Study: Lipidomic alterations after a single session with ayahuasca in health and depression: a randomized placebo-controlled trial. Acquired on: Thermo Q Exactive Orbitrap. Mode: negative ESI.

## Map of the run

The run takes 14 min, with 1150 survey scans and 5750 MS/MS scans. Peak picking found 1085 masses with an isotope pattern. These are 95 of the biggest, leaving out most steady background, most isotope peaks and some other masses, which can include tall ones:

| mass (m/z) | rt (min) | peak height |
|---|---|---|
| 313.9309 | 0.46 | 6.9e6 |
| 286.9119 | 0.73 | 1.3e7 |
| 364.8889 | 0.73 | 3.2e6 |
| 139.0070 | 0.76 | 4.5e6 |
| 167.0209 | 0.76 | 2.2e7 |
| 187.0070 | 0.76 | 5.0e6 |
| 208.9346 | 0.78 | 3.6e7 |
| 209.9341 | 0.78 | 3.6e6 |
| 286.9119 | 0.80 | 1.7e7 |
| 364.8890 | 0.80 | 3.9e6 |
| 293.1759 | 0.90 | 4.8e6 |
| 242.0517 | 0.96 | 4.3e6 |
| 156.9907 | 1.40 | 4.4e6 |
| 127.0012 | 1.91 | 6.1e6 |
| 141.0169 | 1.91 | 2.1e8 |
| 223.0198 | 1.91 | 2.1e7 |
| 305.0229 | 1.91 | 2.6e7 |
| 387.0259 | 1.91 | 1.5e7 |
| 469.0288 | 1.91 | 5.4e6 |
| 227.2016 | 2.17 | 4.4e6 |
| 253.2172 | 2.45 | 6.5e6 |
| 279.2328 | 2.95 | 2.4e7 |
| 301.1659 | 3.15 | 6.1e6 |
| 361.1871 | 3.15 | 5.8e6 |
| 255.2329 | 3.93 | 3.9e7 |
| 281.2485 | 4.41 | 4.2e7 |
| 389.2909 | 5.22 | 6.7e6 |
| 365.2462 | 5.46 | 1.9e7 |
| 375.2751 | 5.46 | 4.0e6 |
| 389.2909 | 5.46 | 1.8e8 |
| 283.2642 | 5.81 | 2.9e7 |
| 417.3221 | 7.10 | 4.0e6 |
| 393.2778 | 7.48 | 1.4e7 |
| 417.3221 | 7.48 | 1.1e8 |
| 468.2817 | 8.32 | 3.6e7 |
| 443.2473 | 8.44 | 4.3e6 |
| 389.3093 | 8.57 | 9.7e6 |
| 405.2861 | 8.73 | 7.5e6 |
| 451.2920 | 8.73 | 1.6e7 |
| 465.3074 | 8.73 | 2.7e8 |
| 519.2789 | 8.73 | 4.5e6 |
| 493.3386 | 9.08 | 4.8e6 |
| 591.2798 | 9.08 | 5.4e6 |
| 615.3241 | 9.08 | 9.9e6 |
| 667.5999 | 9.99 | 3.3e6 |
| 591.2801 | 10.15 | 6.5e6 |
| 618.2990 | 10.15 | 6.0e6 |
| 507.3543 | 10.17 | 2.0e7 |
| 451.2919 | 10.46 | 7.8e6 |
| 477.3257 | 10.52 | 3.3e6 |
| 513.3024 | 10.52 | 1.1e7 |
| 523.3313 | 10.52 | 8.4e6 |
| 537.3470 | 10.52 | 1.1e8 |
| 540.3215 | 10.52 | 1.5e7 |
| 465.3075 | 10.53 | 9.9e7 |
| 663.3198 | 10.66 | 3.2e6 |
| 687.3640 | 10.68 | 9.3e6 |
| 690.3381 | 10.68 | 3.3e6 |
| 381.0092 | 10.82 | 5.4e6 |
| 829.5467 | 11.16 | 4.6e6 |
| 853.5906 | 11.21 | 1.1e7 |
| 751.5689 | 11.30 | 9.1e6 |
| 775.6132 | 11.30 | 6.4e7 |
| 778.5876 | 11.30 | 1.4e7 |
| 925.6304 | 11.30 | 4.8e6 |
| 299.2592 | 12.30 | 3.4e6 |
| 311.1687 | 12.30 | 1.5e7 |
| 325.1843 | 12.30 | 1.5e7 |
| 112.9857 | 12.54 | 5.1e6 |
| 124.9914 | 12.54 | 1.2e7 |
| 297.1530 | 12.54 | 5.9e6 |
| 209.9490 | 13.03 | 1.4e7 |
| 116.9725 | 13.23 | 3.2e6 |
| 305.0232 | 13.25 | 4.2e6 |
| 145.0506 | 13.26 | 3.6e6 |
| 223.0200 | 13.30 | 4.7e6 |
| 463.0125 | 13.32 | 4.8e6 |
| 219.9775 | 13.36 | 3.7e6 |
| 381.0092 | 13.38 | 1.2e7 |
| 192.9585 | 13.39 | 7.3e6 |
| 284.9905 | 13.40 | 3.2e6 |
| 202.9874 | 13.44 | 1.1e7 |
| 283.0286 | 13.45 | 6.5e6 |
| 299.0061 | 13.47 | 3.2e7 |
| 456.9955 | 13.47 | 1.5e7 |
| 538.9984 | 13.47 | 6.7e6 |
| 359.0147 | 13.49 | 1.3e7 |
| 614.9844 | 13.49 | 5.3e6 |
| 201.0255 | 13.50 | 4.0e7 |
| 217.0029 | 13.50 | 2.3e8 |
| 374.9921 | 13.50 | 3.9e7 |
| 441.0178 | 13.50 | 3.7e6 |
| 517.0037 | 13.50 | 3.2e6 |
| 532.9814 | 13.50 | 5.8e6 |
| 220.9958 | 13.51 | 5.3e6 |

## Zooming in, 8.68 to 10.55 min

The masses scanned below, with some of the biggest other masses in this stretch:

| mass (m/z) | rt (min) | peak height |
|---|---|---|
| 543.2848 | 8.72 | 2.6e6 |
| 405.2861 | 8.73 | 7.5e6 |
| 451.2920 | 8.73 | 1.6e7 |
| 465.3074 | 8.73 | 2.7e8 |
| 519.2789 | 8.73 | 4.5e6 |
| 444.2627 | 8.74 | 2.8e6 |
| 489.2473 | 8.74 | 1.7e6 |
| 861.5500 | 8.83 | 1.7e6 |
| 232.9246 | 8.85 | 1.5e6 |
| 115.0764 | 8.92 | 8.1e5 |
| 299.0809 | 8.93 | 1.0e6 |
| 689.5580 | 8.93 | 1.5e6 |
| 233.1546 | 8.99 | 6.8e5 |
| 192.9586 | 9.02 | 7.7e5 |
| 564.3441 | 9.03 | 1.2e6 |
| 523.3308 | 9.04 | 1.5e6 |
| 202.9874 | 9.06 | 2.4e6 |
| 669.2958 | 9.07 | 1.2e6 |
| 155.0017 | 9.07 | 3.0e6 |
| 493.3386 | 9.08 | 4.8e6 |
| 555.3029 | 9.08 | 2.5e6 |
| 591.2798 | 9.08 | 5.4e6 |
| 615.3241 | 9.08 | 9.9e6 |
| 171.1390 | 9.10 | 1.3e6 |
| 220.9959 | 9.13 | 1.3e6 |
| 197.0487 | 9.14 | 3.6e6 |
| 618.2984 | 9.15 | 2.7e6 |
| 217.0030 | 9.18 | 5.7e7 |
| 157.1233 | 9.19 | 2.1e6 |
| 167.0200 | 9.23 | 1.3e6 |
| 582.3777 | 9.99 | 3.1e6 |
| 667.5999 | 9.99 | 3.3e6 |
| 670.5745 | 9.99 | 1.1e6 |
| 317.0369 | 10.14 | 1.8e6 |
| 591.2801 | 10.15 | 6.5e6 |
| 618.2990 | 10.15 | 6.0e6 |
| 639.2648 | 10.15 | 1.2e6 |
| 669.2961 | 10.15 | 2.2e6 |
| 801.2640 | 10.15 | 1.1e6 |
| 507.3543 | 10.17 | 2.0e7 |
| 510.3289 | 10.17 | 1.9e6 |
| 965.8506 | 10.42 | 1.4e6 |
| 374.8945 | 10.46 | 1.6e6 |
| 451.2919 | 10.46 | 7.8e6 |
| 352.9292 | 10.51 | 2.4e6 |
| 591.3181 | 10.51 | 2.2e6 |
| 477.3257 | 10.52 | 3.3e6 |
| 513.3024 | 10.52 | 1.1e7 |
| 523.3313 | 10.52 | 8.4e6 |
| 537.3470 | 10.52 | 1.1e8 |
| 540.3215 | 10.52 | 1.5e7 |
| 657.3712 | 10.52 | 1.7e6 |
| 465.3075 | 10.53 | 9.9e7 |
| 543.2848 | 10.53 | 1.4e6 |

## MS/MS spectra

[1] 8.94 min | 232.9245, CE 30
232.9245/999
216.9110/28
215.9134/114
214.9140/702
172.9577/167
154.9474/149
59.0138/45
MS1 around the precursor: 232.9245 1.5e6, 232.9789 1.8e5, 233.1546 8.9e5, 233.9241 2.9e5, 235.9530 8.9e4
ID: Reads as inorganic or metal-containing ion. Estimated probability 0.80.

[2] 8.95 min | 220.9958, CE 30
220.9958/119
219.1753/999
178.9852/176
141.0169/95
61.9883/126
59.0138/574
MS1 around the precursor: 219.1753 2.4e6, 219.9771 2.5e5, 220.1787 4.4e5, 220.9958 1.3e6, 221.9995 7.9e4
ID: Mass differences fit C2H2O to 178.9852. By mass alone: 59.0138 C2H3O2-. No confident formula. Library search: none.

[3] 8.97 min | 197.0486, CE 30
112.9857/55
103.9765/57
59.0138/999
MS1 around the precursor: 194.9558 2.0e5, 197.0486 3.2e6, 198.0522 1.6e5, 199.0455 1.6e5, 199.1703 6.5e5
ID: By mass alone: 59.0138 C2H3O2-. Tentative formulas, best first: C6H13O5S-, score 0.85. If right, neutral C6H14O5S, [M-H]-. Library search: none.

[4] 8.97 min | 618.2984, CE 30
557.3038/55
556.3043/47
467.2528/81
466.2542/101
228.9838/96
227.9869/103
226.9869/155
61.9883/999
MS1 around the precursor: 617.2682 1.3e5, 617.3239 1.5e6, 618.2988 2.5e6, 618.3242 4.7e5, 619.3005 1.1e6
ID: Tentative formulas, best first: C33H43F3N3O3S-, score 0.34. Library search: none.

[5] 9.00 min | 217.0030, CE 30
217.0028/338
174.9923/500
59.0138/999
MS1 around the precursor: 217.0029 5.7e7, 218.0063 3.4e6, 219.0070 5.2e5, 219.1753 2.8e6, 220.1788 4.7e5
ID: Mass differences fit C2H2O to 174.9923. By mass alone: 59.0138 C2H3O2-. No confident formula. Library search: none.

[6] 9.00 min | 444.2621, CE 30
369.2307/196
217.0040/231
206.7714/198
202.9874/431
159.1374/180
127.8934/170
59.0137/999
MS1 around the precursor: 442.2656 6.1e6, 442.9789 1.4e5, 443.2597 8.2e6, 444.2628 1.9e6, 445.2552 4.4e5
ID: Mass differences fit C2H5NO2 to 369.2307. By mass alone: 59.0137 C2H3O2-. No confident formula. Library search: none.

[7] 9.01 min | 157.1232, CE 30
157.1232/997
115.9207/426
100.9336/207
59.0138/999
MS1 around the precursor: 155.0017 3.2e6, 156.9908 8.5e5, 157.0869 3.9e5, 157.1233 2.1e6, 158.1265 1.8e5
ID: C9H17O2-; most likely C9H18O2 as [M-H]-. No structure assigned. Estimated probability 0.75.
Peak assignments: m/z 59.0138 C2H3O2- (loss of C7H14); m/z 157.1232 precursor

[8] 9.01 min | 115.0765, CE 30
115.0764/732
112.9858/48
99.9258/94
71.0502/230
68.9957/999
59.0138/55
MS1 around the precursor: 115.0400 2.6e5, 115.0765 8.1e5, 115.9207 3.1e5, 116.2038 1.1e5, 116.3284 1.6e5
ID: C6H11O2-; most likely C6H12O2 as [M-H]-. No structure assigned.

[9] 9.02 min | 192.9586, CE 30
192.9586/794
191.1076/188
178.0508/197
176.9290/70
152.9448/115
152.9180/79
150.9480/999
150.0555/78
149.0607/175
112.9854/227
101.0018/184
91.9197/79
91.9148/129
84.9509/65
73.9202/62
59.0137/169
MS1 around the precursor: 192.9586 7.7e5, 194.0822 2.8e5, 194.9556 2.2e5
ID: Reads as calcium adduct ion (CaC4H6O4Cl-). Estimated probability 0.50.

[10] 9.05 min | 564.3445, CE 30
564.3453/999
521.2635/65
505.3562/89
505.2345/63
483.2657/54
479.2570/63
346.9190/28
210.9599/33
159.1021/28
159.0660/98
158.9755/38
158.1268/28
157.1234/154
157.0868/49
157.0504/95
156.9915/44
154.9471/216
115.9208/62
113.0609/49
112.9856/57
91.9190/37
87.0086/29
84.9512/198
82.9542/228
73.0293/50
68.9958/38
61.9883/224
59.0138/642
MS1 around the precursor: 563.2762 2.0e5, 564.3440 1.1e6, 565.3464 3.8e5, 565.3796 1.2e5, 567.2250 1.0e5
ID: By mass alone: 159.0660 C7H11O4-, 157.1234 C9H17O2-, 157.0868 C8H13O3-, 157.0504 C7H9O4-, 113.0609 C6H9O2-, 73.0293 C3H5O2-, 59.0138 C2H3O2-. No confident formula. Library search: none.

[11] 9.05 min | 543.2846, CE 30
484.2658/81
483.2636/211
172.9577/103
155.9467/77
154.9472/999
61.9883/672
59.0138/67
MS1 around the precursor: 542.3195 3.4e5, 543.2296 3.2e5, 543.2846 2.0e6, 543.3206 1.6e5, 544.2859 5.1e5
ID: Mass differences fit C2H4O2 to 483.2636. By mass alone: 59.0138 C2H3O2-. Tentative formulas, best first: C27H48N2O3PS2-, score 0.68. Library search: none.

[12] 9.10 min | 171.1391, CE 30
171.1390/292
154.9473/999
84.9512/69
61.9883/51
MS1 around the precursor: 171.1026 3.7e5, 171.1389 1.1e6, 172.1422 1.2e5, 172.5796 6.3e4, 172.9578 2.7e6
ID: C10H19O2-; most likely C10H20O2 as [M-H]-. No structure assigned. Much of the strong signal is not assigned to this ion.

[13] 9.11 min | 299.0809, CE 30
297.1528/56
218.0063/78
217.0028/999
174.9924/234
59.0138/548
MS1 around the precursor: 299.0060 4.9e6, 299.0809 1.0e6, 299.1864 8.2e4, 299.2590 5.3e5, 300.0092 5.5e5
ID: Tentative formulas, best first: C10H19O8S-, score 0.88. Under C10H19O8S-: assigned product ions: 217.0028 C4H9O8S-, 174.9924 C2H7O7S-, 59.0138 C2H3O2-. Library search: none. The spectrum may be mixed.

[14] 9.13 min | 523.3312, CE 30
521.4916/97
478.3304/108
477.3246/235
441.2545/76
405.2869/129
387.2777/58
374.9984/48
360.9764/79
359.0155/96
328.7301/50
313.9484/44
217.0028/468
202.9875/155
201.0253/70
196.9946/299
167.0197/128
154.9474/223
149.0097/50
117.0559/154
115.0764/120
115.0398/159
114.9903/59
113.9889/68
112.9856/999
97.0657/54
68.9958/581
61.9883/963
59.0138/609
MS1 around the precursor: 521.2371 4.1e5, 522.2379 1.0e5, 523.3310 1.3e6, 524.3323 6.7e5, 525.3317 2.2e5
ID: Mass differences fit CH2O2 to 477.3246. By mass alone: 117.0559 C5H9O3-, 115.0764 C6H11O2-, 115.0398 C5H7O3-, 97.0657 C6H9O-, 59.0138 C2H3O2-. No confident formula. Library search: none.

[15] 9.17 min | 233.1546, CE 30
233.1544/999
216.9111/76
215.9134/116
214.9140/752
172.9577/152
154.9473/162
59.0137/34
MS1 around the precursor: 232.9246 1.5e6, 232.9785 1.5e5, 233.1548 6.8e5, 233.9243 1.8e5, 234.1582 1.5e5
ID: Reads as inorganic or metal-containing ion. Estimated probability 0.80. The spectrum may be mixed.

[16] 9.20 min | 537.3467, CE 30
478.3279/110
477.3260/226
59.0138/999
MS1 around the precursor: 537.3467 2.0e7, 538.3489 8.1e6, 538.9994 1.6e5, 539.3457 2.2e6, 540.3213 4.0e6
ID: Mass differences fit C2H4O2 to 477.3260. By mass alone: 59.0138 C2H3O2-. Tentative formulas, best first: C27H53O8S-, score 0.24. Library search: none.

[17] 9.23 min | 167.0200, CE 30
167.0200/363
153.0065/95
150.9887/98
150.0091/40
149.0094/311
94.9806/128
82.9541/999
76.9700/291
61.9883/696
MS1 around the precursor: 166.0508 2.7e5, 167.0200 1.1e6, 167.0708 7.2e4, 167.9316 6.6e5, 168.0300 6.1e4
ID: Reads as magnesium adduct ion (MgC3H10NO3Cl-). Estimated probability 0.72.

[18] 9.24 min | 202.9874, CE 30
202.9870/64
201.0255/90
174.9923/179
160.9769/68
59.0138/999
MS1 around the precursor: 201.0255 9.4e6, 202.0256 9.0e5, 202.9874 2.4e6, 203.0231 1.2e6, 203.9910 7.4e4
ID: Mass differences fit CO to 174.9923. By mass alone: 59.0138 C2H3O2-. Tentative formulas, best first: C3H9O6P2-, score 0.23. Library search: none.

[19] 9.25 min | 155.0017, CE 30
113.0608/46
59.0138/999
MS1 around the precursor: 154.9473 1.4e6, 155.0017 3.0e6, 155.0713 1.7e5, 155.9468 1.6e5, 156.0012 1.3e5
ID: By mass alone: 59.0138 C2H3O2-. Tentative formulas, best first: C3H7O5S-, score 0.58. If right, neutral C3H8O5S, [M-H]-. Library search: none.

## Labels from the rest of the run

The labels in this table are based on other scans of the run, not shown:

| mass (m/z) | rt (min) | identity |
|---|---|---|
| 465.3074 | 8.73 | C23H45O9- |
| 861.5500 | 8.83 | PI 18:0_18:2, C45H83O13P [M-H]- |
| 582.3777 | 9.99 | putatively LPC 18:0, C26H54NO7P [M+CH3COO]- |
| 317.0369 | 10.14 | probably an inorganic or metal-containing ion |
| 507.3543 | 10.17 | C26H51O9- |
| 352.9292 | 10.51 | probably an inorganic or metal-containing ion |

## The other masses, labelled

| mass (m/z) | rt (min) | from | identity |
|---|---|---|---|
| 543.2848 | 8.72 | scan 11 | unlabelled |
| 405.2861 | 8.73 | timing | probably [M-H]- of the molecule that gives 465.3074 (C21H42O7) |
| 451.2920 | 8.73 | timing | probably [M+HCOO]- of the molecule that gives 465.3074 (C21H42O7) |
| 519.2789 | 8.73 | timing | probably [M+CF3COO]- of the molecule that gives 465.3074 (C21H42O7) |
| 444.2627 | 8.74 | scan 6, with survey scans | probably an isotope peak of 441.2631 |
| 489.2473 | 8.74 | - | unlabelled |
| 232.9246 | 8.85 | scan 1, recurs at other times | probably an inorganic or metal-containing ion (perhaps background, or a peak's tail) |
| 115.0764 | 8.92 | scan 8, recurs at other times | probably C6H12O2 [M-H]- (perhaps background, or a peak's tail) |
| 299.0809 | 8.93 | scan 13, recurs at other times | unlabelled (perhaps background, or a peak's tail) |
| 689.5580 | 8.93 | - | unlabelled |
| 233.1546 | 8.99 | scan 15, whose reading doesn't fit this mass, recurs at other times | unlabelled (perhaps background, or a peak's tail) |
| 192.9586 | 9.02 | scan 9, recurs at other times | probably a calcium adduct ion (perhaps background, or a peak's tail) |
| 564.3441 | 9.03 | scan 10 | unlabelled |
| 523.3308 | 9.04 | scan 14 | unlabelled |
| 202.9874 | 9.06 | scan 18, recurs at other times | unlabelled (perhaps background, or a peak's tail) |
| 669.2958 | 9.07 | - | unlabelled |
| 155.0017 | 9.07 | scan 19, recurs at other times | unlabelled (perhaps background, or a peak's tail) |
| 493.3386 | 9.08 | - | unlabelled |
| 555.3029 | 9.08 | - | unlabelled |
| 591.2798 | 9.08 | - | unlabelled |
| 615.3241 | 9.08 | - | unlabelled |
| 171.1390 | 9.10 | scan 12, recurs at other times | probably C10H20O2 [M-H]- (the spectrum may be mixed) (perhaps background, or a peak's tail) |
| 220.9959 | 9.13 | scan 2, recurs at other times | unlabelled (perhaps background, or a peak's tail) |
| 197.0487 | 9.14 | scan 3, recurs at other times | unlabelled (perhaps background, or a peak's tail) |
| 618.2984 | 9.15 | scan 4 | unlabelled |
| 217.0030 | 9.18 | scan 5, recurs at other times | unlabelled (perhaps background, or a peak's tail) |
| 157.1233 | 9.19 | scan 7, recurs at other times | probably C9H18O2 [M-H]- (perhaps background, or a peak's tail) |
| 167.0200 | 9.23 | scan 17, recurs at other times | probably a magnesium adduct ion (perhaps background, or a peak's tail) |
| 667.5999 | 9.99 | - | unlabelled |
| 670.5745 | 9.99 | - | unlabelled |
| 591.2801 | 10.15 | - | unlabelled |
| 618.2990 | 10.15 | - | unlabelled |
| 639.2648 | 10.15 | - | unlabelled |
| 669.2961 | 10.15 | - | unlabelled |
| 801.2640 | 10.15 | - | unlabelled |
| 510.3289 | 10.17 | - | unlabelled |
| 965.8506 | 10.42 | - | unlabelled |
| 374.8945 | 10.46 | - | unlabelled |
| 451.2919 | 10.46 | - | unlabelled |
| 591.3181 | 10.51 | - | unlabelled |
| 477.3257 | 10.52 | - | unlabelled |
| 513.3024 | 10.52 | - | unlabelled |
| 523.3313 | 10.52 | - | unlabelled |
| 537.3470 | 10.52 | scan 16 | unlabelled |
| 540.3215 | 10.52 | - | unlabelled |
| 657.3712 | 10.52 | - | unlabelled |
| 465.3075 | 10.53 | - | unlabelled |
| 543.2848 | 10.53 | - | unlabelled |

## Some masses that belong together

- At 8.73 min, 4 masses probably come from one molecule, C21H42O7: 465.3074 [M+CH3COO]-, 405.2861 [M-H]-, 451.2920 [M+HCOO]- and 519.2789 [M+CF3COO]-.